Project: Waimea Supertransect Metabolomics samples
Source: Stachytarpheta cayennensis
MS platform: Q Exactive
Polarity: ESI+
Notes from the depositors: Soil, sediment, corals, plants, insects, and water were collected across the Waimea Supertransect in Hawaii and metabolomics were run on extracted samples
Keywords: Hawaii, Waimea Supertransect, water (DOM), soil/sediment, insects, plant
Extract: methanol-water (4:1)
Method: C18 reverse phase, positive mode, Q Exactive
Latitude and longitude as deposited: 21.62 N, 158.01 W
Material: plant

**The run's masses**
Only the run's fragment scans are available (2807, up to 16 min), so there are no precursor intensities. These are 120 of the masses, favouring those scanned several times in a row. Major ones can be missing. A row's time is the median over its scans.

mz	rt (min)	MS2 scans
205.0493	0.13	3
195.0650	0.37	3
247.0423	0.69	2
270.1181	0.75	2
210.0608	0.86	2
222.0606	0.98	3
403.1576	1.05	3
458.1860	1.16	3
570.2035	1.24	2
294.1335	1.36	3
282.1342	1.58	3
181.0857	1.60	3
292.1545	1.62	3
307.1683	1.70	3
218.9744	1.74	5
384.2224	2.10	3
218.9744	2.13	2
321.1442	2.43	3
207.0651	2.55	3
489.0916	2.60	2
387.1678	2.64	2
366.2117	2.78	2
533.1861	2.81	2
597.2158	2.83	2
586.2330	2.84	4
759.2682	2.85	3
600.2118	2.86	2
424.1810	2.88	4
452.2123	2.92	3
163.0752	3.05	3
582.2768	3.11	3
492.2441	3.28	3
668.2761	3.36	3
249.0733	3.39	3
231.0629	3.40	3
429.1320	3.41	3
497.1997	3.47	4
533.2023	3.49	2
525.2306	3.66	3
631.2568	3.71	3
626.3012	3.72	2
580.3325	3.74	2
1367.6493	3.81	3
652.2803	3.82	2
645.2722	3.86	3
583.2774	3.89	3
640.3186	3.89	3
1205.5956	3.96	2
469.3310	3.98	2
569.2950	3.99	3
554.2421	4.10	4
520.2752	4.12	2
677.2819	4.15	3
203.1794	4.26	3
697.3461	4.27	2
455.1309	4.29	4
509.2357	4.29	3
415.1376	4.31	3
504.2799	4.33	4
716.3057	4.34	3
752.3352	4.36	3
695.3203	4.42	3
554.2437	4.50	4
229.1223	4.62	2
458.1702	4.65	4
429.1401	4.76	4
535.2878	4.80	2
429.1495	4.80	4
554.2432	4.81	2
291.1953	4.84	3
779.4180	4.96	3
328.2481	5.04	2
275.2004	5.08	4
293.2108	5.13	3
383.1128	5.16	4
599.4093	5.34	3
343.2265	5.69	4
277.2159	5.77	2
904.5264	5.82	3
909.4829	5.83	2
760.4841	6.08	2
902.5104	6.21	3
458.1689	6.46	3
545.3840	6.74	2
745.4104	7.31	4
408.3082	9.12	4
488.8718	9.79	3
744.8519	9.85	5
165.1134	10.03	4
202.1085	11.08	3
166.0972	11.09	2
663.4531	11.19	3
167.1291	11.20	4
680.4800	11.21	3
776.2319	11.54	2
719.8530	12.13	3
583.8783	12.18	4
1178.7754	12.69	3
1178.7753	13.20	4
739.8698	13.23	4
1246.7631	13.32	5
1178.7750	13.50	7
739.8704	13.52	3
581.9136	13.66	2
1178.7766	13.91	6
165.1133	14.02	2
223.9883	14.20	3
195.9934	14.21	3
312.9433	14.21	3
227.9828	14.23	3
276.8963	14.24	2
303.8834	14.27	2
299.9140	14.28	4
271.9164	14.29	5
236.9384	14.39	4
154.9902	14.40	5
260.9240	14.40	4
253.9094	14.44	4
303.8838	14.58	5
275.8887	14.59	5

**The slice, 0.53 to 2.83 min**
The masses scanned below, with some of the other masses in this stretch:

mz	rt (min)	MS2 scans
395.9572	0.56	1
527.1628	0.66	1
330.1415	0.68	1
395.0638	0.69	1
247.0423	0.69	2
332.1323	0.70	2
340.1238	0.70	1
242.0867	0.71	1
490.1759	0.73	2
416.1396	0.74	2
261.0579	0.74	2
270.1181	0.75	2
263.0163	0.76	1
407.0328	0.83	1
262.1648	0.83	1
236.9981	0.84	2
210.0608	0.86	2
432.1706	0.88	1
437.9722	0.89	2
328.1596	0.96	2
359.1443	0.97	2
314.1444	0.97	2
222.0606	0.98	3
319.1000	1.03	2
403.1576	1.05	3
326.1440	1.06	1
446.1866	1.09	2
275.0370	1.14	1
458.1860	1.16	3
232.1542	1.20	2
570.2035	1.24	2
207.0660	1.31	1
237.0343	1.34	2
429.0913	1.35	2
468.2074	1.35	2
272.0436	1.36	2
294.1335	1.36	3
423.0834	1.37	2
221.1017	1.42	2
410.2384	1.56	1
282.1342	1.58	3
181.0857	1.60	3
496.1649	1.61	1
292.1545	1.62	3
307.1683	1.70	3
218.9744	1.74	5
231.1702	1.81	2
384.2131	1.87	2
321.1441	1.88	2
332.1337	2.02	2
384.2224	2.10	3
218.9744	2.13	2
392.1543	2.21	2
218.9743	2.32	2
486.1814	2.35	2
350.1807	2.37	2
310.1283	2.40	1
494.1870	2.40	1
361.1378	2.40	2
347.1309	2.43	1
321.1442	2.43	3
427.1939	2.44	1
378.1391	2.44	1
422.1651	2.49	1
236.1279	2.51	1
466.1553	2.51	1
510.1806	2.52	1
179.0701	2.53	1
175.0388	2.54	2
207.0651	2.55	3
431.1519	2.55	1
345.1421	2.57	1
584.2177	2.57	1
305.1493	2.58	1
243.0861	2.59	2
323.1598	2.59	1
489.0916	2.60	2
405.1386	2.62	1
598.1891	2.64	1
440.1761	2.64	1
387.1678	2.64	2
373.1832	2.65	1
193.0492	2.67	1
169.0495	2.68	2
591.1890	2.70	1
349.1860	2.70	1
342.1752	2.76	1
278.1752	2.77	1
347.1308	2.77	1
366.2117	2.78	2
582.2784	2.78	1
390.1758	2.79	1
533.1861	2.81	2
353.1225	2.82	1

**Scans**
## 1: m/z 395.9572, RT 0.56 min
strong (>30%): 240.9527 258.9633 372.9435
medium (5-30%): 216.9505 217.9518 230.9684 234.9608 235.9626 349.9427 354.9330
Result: Reads as inorganic or metal-containing ion.

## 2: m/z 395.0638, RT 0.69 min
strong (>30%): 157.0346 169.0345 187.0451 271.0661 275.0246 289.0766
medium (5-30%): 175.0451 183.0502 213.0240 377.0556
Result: Unknown.

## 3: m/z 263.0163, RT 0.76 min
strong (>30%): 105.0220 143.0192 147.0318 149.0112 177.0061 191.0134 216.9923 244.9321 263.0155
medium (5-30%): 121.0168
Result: Best ion formula, uncertain: C7H12KO8+. This ion alone may not settle the call. Some main peaks are unassigned, so the spectrum may be mixed.

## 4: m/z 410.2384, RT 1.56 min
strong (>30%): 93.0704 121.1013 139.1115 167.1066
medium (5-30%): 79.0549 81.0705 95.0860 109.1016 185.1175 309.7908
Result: Formula candidates: C18H36NO9+, score 0.88. The first would be C18H32O9 as [M+NH4]+. If C18H36NO9+: peaks explained: 185.1175 C10H17O3+, 167.1066 C10H15O2+, 139.1115 C9H15O+, 121.1013 C9H13+, 109.1016 C8H13+, 95.0860 C7H11+, 93.0704 C7H9+, 81.0705 C6H9+, 79.0549 C6H7+.

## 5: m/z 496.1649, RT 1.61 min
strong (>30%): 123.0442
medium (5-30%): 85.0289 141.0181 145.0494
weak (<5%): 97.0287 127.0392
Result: Formula candidates: C19H30NO14+, score 0.63. If C19H30NO14+: assigned ions: 145.0494 C6H9O4+, 141.0181 C6H5O4+, 127.0392 C6H7O3+, 123.0442 C7H7O2+, 85.0289 C4H5O2+.

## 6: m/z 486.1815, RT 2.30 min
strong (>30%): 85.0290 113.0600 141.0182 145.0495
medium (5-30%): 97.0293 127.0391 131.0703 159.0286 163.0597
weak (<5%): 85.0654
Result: C18H32NO14+; most likely C18H28O14 as [M+NH4]+. No structure assigned.
Annotated peaks:
163.0597: C6H11O5+
159.0286: C6H7O5+
145.0495: C6H9O4+
141.0182: C6H5O4+
131.0703: C6H11O3+
127.0391: C6H7O3+
113.0600: C6H9O2+
97.0293: C5H5O2+
85.0654: C5H9O+
85.0290: C4H5O2+

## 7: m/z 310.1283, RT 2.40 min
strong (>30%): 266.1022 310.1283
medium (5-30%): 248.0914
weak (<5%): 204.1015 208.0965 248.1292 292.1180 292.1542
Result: The ion is C15H20NO6+.
Annotated peaks:
310.1283: precursor
292.1180: C15H18NO5+ (H2O lost)
266.1022: C13H16NO5+ (C2H4O lost)
248.0914: C13H14NO4+ (C2H6O2 lost)
204.1015: C12H14NO2+ (C3H6O4 lost)
Candidates for C15H19NO6 [M+H]+, with the chance of each:
methyl 2-amino-3,4-bis(1,3-dioxolan-2-yl)-6-methylbenzoate, COC(=O)c1c(C)cc(C2OCCO2)c(C2OCCO2)c1N, p=9%
CCC1(O)c2cc3n(c(=O)c2COC1O)CCC31OCCO1, p=3%
not listed, p=88%

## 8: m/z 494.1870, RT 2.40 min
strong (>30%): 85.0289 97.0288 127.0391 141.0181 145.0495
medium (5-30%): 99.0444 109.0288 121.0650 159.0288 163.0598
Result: C20H32NO13+; most likely C20H28O13 as [M+NH4]+. No structure assigned.
Annotated peaks:
163.0598: C6H11O5+
159.0288: C6H7O5+
145.0495: C6H9O4+
141.0181: C6H5O4+
127.0391: C6H7O3+
121.0650: C8H9O+
109.0288: C6H5O2+
99.0444: C5H7O2+
97.0288: C5H5O2+
85.0289: C4H5O2+

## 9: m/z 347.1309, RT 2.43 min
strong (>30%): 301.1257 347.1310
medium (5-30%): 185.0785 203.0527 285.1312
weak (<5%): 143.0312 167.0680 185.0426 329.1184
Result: C13H24NaO9+; most likely C13H24O9 as [M+Na]+. No structure assigned.
Annotated peaks:
347.1310: precursor
301.1257: C12H22NaO7+ (CH2O2 lost)
285.1312: C12H22NaO6+ (CH2O3 lost)
203.0527: C6H12NaO6+ (C7H12O3 lost)
185.0785: C7H14NaO4+ (C6H10O5 lost)
185.0426: C6H10NaO5+ (C7H14O4 lost)
167.0680: C7H12NaO3+ (C6H12O6 lost)
Candidates for C13H24O9 [M+Na]+, with the chance of each:
O=C(O)C(O)CCCCCOC1OC(CO)C(O)C(O)C1O (in silico), p=11%
not listed, p=89%

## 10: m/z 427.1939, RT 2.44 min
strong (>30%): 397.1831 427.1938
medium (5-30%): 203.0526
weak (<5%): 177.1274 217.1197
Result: C19H32NaO9+; most likely C19H32O9 as [M+Na]+. No structure assigned.
Annotated peaks:
427.1938: precursor
397.1831: C18H30NaO8+ (CH2O lost)
203.0526: C6H12NaO6+

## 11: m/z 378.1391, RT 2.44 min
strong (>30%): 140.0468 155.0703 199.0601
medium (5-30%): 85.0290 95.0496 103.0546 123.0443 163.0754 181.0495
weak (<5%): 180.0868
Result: [M+NH4]+ of C15H20O10: Glucosyringic acid, COc1cc(C(=O)O)cc(OC)c1OC1OC(CO)C(O)C(O)C1O, or an isomer much like it.
Annotated peaks:
199.0601: C9H11O5+ (C6H13NO5 lost)
181.0495: C9H9O4+ (C6H15NO6 lost)
180.0868: C6H14NO5+ (C9H10O5 lost)
163.0754: C10H11O2+
155.0703: C8H11O3+
140.0468: C7H8O3+•
123.0443: C7H7O2+
103.0546: C8H7+
95.0496: C6H7O+
85.0290: C4H5O2+
Candidates for C15H20O10 [M+NH4]+, with the chance of each:
Glucosyringic acid, COc1cc(C(=O)O)cc(OC)c1OC1OC(CO)C(O)C(O)C1O, p=40%
Benzoic acid + 1O, 2MeO, O-Hex, COc1cc(C(=O)OC2OC(CO)C(O)C(O)C2O)cc(OC)c1O, p=12%
not listed, p=48%

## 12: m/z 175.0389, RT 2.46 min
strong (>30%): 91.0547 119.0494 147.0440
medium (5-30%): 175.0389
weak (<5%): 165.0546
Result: The ion is C10H7O3+.
Annotated peaks:
175.0389: precursor
147.0440: C9H7O2+ (CO lost)
119.0494: C8H7O+ (C2O2 lost)
91.0547: C7H7+ (C3O3 lost)

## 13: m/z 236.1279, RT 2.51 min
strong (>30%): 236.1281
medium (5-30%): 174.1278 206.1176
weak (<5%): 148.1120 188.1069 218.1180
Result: C13H18NO3+; most likely C13H17NO3 as [M+H]+. No structure assigned.
Annotated peaks:
236.1281: precursor
218.1180: C13H16NO2+ (H2O lost)
206.1176: C12H16NO2+ (CH2O lost)
188.1069: C12H14NO+ (CH4O2 lost)
174.1278: C12H16N+ (CH2O3 lost)
148.1120: C10H14N+ (C3H4O3 lost)

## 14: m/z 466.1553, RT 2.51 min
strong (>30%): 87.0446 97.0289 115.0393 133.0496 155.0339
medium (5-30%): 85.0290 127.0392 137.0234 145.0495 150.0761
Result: The ion is C18H28NO13+.
Annotated peaks:
155.0339: C7H7O4+
150.0761: C5H12NO4+
145.0495: C6H9O4+
137.0234: C7H5O3+
133.0496: C5H9O4+
127.0392: C6H7O3+
115.0393: C5H7O3+
97.0289: C5H5O2+
87.0446: C4H7O2+
85.0290: C4H5O2+

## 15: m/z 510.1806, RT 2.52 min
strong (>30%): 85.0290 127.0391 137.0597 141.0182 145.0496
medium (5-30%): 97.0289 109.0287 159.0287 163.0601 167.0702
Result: C20H32NO14+; most likely C20H28O14 as [M+NH4]+. No structure assigned. Class: Organooxygen compounds.
Annotated peaks:
167.0702: C9H11O3+
163.0601: C6H11O5+
159.0287: C6H7O5+
145.0496: C6H9O4+
141.0182: C6H5O4+
137.0597: C8H9O2+
127.0391: C6H7O3+
109.0287: C6H5O2+
97.0289: C5H5O2+
85.0290: C4H5O2+

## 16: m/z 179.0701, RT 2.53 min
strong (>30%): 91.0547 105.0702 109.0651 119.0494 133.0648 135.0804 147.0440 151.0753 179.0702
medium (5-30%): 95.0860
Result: The ion is C10H11O3+.
Annotated peaks:
179.0702: precursor
151.0753: C9H11O2+ (CO lost)
147.0440: C9H7O2+ (CH4O lost)
135.0804: C9H11O+ (CO2 lost)
133.0648: C9H9O+ (CH2O2 lost)
119.0494: C8H7O+ (C2H4O2 lost)
109.0651: C7H9O+ (C3H2O2 lost)
105.0702: C8H9+ (C2H2O3 lost)
95.0860: C7H11+ (C3O3 lost)
91.0547: C7H7+ (C3H4O3 lost)

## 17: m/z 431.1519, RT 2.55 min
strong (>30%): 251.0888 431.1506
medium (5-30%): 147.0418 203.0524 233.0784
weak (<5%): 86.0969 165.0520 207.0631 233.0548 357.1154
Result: C17H28NaO11+; most likely C17H28O11 as [M+Na]+. No structure assigned. Class: Prenol lipids.
Annotated peaks:
431.1506: precursor
251.0888: C11H16NaO5+ (C6H12O6 lost)
233.0784: C11H14NaO4+ (C6H14O7 lost)
203.0524: C6H12NaO6+
147.0418: C7H8NaO2+

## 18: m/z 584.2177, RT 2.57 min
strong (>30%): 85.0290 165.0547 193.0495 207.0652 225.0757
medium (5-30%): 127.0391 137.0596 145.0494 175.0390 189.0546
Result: The ion is C23H38NO16+.
Annotated peaks:
225.0757: C11H13O5+
207.0652: C11H11O4+
193.0495: C10H9O4+
189.0546: C11H9O3+
175.0390: C10H7O3+
165.0547: C9H9O3+
145.0494: C6H9O4+
137.0596: C8H9O2+
127.0391: C6H7O3+
85.0290: C4H5O2+

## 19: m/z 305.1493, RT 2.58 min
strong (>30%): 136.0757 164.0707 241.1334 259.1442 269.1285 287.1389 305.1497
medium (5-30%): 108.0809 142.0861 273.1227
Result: The ion is C16H21N2O4+.
Annotated peaks:
305.1497: precursor
287.1389: C16H19N2O3+ (H2O lost)
269.1285: C16H17N2O2+ (2 H2O lost)
259.1442: C15H19N2O2+ (CH2O2 lost)
241.1334: C15H17N2O+ (CH2O2 + H2O lost)
164.0707: C9H10NO2+ (C7H11NO2 lost)
142.0861: C7H12NO2+ (C9H9NO2 lost)
136.0757: C8H10NO+ (C8H11NO3 lost)
108.0809: C7H10N+ (C9H11NO4 lost)

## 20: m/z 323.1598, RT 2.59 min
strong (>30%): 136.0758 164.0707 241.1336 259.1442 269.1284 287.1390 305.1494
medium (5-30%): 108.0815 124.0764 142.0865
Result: C16H23N2O5+; most likely C16H22N2O5 as [M+H]+. No structure assigned.
Annotated peaks:
305.1494: C16H21N2O4+ (H2O lost)
287.1390: C16H19N2O3+ (2 H2O lost)
269.1284: C16H17N2O2+ (3 H2O lost)
259.1442: C15H19N2O2+ (CH2O2 + H2O lost)
241.1336: C15H17N2O+
164.0707: C9H10NO2+ (C7H13NO3 lost)
142.0865: C7H12NO2+ (C9H11NO3 lost)
136.0758: C8H10NO+ (C8H13NO4 lost)
124.0764: C7H10NO+ (C9H13NO4 lost)
108.0815: C7H10N+

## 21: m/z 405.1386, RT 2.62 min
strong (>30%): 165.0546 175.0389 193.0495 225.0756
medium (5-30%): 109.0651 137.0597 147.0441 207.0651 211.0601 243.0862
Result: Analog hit: 6beta-hydroxyloganin | COC(=O)C1=COC(OC2OC(CO)C(O)C(O)C2O)C2C(C)C(O)C(O)C12 | [M+H]+ | delta -2.0157 | -H2. So [M+H]+ of C17H24O11. The link is tentative.
Annotated peaks:
243.0862: C11H15O6+ (C6H10O5 lost)
225.0756: C11H13O5+ (C6H12O6 lost)
211.0601: C10H11O5+ (C7H14O6 lost)
207.0651: C11H11O4+ (C6H14O7 lost)
193.0495: C10H9O4+
175.0389: C10H7O3+
165.0546: C9H9O3+
147.0441: C9H7O2+
137.0597: C8H9O2+
109.0651: C7H9O+

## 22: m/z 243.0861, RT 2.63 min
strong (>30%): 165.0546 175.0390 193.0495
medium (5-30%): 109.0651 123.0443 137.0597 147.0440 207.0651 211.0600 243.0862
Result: The ion is C11H15O6+.
Annotated peaks:
243.0862: precursor
211.0600: C10H11O5+ (CH4O lost)
207.0651: C11H11O4+ (2 H2O lost)
193.0495: C10H9O4+
175.0390: C10H7O3+
165.0546: C9H9O3+ (C2H6O3 lost)
147.0440: C9H7O2+
137.0597: C8H9O2+ (C3H6O4 lost)
123.0443: C7H7O2+ (C4H8O4 lost)
109.0651: C7H9O+ (C4H6O5 lost)

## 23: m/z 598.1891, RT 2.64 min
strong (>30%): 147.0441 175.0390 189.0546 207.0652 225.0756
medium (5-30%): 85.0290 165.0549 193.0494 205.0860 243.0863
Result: Best ion formula, uncertain: C28H33NNaO12+.
Annotated peaks:
243.0863: C11H15O6+
225.0756: C11H13O5+
207.0652: C11H11O4+
205.0860: C12H13O3+
193.0494: C10H9O4+
189.0546: C11H9O3+
175.0390: C10H7O3+
165.0549: C9H9O3+
147.0441: C9H7O2+
85.0290: C4H5O2+

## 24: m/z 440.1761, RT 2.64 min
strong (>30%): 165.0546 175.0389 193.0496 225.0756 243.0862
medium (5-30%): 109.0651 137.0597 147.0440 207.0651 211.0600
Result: C17H30NO12+; most likely C17H26O12 as [M+NH4]+. No structure assigned. Class: Prenol lipids.
Annotated peaks:
243.0862: C11H15O6+ (C6H15NO6 lost)
225.0756: C11H13O5+
211.0600: C10H11O5+
207.0651: C11H11O4+
193.0496: C10H9O4+
175.0389: C10H7O3+
165.0546: C9H9O3+
147.0440: C9H7O2+
137.0597: C8H9O2+
109.0651: C7H9O+
Candidates for C17H26O12 [M+NH4]+, with the chance of each:
Lamiide, COC(=O)C1=COC(OC2OC(CO)C(O)C(O)C2O)C2C1(O)CC(O)C2(C)O, p=15%
COC(=O)C1=COC(OC2OC(CO)C(O)C(O)C2O)C2C(C)(O)CC(O)C12O, p=5%
COC(=O)C1=COC(OC2OC(CO)C(O)C(O)C2O)C2C(C)C(O)C(O)C12O, p=3%
not listed, p=77%

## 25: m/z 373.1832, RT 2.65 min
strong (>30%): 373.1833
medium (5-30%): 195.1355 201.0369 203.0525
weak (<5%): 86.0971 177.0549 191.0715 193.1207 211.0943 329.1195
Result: C16H30NaO8+; most likely C16H30O8 as [M+Na]+. No structure assigned.
Annotated peaks:
373.1833: precursor
211.0943: C9H16NaO4+ (C7H14O4 lost)
203.0525: C6H12NaO6+ (C10H18O2 lost)
201.0369: C6H10NaO6+ (C10H20O2 lost)
195.1355: C10H20NaO2+ (C6H10O6 lost)
193.1207: C10H18NaO2+ (C6H12O6 lost)

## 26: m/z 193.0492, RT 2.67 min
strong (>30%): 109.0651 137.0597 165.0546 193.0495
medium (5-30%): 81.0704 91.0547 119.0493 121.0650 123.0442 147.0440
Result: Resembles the [M+H]+ spectrum of 4,6,8-trihydroxy-3-methyl-3,4-dihydroisochromen-1-one (CC1OC(=O)c2c(O)cc(O)cc2C1O, m/z 211.0601); the precursor differs by -H2O. Ion formula C10H9O4+. Suggests water lost: an anhydro form, or an in-source dehydration ion of the same compound. The link is tentative.
Annotated peaks:
193.0495: precursor
165.0546: C9H9O3+ (CO lost)
147.0440: C9H7O2+ (CH2O2 lost)
137.0597: C8H9O2+ (C2O2 lost)
123.0442: C7H7O2+ (C3H2O2 lost)
119.0493: C8H7O+ (C2H2O3 lost)
109.0651: C7H9O+ (C3O3 lost)
91.0547: C7H7+ (C3H2O4 lost)

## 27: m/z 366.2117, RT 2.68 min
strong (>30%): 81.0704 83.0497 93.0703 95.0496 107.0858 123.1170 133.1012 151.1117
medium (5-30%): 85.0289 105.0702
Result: C16H32NO8+; most likely C16H28O8 as [M+NH4]+. No structure assigned.
Annotated peaks:
151.1117: C10H15O+
133.1012: C10H13+
123.1170: C9H15+
107.0858: C8H11+
105.0702: C8H9+
95.0496: C6H7O+
93.0703: C7H9+
85.0289: C4H5O2+
83.0497: C5H7O+
81.0704: C6H9+

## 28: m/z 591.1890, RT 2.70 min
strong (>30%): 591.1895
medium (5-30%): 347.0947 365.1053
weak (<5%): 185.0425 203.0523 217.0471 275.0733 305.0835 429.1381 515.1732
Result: C23H36NaO16+; most likely C23H36O16 as [M+Na]+. No structure assigned.
Annotated peaks:
591.1895: precursor
515.1732: C21H32NaO13+ (C2H4O3 lost)
429.1381: C17H26NaO11+ (C6H10O5 lost)
365.1053: C12H22NaO11+
347.0947: C12H20NaO10+
217.0471: C10H10NaO4+

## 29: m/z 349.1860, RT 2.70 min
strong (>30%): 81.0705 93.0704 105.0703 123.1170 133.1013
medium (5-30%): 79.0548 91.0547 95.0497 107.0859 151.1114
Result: Comes out with scan 27, and the two masses fit one molecule, C16H28O8, as [M+NH4]+ there and [M+H]+ here. The ion is then C16H29O8+.
Annotated peaks:
151.1114: C10H15O+ (C6H14O7 lost)
133.1013: C10H13+
123.1170: C9H15+
107.0859: C8H11+
105.0703: C8H9+
95.0497: C6H7O+
93.0704: C7H9+
91.0547: C7H7+
81.0705: C6H9+
79.0548: C6H7+

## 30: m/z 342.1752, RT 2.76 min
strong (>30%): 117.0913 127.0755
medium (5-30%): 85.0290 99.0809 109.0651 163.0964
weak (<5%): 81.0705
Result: C13H28NO9+; most likely C13H24O9 as [M+NH4]+. No structure assigned. Class: Fatty Acyls.
Annotated peaks:
163.0964: C7H15O4+ (C6H13NO5 lost)
127.0755: C7H11O2+
117.0913: C6H13O2+
109.0651: C7H9O+
99.0809: C6H11O+
85.0290: C4H5O2+

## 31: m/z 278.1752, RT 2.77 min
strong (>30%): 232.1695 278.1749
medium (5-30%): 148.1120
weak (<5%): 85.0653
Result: The ion is C16H24NO3+.
Annotated peaks:
278.1749: precursor
232.1695: C15H22NO+ (CH2O2 lost)
148.1120: C10H14N+ (C6H10O3 lost)
85.0653: C5H9O+ (C11H15NO2 lost)

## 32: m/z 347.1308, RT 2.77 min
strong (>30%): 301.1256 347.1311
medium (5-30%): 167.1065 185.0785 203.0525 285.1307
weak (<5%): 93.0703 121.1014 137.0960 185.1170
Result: Appears at about the same time as scan 30, and the two masses fit one molecule, C13H24O9, as [M+NH4]+ there and [M+Na]+ here. That would make the ion C13H24NaO9+.
Annotated peaks:
347.1311: precursor
301.1256: C12H22NaO7+ (CH2O2 lost)
285.1307: C12H22NaO6+ (CH2O3 lost)
203.0525: C6H12NaO6+ (C7H12O3 lost)
185.1170: C10H17O3+ (C3H7NaO6 lost)
185.0785: C7H14NaO4+ (C6H10O5 lost)
167.1065: C10H15O2+
121.1014: C9H13+
93.0703: C7H9+
Candidates for C13H24O9 [M+Na]+, with the chance of each:
O=C(O)C(O)CCCCCOC1OC(CO)C(O)C(O)C1O (in silico), p=11%
not listed, p=89%

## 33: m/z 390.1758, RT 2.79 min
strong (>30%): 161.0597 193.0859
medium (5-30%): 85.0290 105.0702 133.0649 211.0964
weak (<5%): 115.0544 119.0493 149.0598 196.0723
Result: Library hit: Syringin; C17H24O9; [M+NH4]+; COc1cc(C=CCO)cc(OC)c1OC1OC(CO)C(O)C(O)C1O. No standard was run, so an isomer is possible.
Annotated peaks:
211.0964: C11H15O4+ (C6H13NO5 lost)
193.0859: C11H13O3+ (C6H15NO6 lost)
161.0597: C10H9O2+
149.0598: C9H9O2+
133.0649: C9H9O+
119.0493: C8H7O+
115.0544: C9H7+
105.0702: C8H9+
85.0290: C4H5O2+

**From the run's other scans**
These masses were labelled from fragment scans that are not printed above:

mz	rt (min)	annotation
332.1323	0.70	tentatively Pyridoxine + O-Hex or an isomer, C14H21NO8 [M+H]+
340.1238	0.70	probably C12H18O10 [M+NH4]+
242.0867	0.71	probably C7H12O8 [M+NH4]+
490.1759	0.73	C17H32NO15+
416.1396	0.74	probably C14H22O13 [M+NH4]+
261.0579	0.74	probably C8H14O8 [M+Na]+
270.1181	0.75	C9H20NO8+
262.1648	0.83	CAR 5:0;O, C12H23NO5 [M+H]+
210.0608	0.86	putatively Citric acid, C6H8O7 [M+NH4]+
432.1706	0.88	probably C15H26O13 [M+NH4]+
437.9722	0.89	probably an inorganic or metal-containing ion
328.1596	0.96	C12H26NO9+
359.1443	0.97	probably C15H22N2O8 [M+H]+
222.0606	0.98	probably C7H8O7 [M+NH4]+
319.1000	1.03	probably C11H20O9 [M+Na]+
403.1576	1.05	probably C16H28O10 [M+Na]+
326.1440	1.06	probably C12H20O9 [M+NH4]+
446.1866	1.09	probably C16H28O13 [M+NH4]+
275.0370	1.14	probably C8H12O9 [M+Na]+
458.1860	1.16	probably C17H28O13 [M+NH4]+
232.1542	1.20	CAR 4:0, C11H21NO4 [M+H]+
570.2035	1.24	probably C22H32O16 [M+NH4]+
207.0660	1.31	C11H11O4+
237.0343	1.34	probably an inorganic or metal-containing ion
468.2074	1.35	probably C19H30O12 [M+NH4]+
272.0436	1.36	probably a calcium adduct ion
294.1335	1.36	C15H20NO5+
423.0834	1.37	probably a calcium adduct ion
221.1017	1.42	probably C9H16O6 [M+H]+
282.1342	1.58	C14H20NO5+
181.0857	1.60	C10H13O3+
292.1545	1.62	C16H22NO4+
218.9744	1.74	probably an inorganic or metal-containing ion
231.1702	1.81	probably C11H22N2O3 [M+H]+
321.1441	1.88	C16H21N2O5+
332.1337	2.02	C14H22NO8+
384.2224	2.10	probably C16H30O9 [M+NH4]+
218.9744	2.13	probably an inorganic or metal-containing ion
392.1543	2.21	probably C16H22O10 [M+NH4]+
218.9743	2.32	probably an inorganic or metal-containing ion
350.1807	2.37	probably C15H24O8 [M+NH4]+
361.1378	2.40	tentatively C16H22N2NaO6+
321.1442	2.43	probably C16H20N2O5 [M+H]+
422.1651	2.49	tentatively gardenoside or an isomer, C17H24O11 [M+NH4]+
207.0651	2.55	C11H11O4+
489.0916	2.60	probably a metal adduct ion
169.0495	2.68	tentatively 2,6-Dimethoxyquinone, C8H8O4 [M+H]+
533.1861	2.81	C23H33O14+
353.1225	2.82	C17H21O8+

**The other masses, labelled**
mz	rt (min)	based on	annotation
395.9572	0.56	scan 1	probably an inorganic or metal-containing ion
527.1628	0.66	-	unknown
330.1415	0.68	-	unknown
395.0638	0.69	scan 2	unknown
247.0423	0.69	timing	probably [M+Na]+ of the molecule that gives 242.0867 (C7H12O8)
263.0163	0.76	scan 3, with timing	probably [M+K]+ of the molecule that gives 242.0867 (C7H12O8)
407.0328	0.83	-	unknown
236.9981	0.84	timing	probably [M+2Na-H]+ of the molecule that gives 210.0608 (putatively Citric acid)
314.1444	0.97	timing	probably [M+NH4]+ of the molecule that gives 319.1000 (C11H20O9)
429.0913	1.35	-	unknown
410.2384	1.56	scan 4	unknown
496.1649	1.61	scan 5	unknown
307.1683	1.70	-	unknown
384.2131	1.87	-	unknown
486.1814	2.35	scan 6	probably C18H28O14 [M+NH4]+
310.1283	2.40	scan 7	C15H20NO6+
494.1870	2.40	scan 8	probably C20H28O13 [M+NH4]+
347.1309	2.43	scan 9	probably C13H24O9 [M+Na]+
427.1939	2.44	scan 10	probably C19H32O9 [M+Na]+
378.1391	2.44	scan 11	Glucosyringic acid or an isomer, C15H20O10 [M+NH4]+
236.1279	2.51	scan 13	probably C13H17NO3 [M+H]+
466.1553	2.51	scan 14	C18H28NO13+
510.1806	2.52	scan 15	probably C20H28O14 [M+NH4]+
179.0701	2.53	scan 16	C10H11O3+
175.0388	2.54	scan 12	C10H7O3+
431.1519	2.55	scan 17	probably C17H28O11 [M+Na]+
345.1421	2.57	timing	probably [M+Na]+ of the molecule that gives 323.1598 (C16H22N2O5)
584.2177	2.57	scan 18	C23H38NO16+
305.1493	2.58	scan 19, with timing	probably [M+H-H2O]+ of the molecule that gives 323.1598 (C16H22N2O5)
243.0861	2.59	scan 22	C11H15O6+
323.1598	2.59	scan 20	probably C16H22N2O5 [M+H]+
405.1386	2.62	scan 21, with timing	probably [M+H-H2O]+ of the molecule that gives 440.1761 (C17H26O12)
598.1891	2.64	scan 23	tentatively C28H33NNaO12+
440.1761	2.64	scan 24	probably C17H26O12 [M+NH4]+
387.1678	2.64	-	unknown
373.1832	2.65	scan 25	probably C16H30O8 [M+Na]+
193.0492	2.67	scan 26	C10H9O4+
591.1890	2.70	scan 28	probably C23H36O16 [M+Na]+
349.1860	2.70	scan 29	probably C16H28O8 [M+H]+
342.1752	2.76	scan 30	probably C13H24O9 [M+NH4]+
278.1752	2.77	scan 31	C16H24NO3+
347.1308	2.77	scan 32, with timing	probably [M+Na]+ of the molecule that gives 342.1752 (C13H24O9)
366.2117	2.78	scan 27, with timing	probably [M+NH4]+ of the molecule that gives 349.1860 (C16H28O8)
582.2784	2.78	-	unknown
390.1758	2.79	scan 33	putatively Syringin or an isomer, C17H24O9 [M+NH4]+

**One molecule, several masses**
- At 0.71 min, 3 masses probably come from one molecule, C7H12O8: 242.0867 [M+NH4]+, 247.0423 [M+Na]+ and 263.0163 [M+K]+.
- At 0.86 min, 2 masses probably come from one molecule, putatively Citric acid (C6H8O7): 210.0608 [M+NH4]+ and 236.9981 [M+2Na-H]+.
- At 1.03 min, 2 masses probably come from one molecule, C11H20O9: 319.1000 [M+Na]+ and 314.1444 [M+NH4]+.
- At 2.59 min, 3 masses probably come from one molecule, C16H22N2O5: 323.1598 [M+H]+, 345.1421 [M+Na]+ and 305.1493 [M+H-H2O]+.
- At 2.64 min, 2 masses probably come from one molecule, C17H26O12: 440.1761 [M+NH4]+ and 405.1386 [M+H-H2O]+.
- At 2.70 min, 2 masses probably come from one molecule, C16H28O8: 349.1860 [M+H]+ and 366.2117 [M+NH4]+.
- At 2.76 min, 2 masses probably come from one molecule, C13H24O9: 342.1752 [M+NH4]+ and 347.1308 [M+Na]+.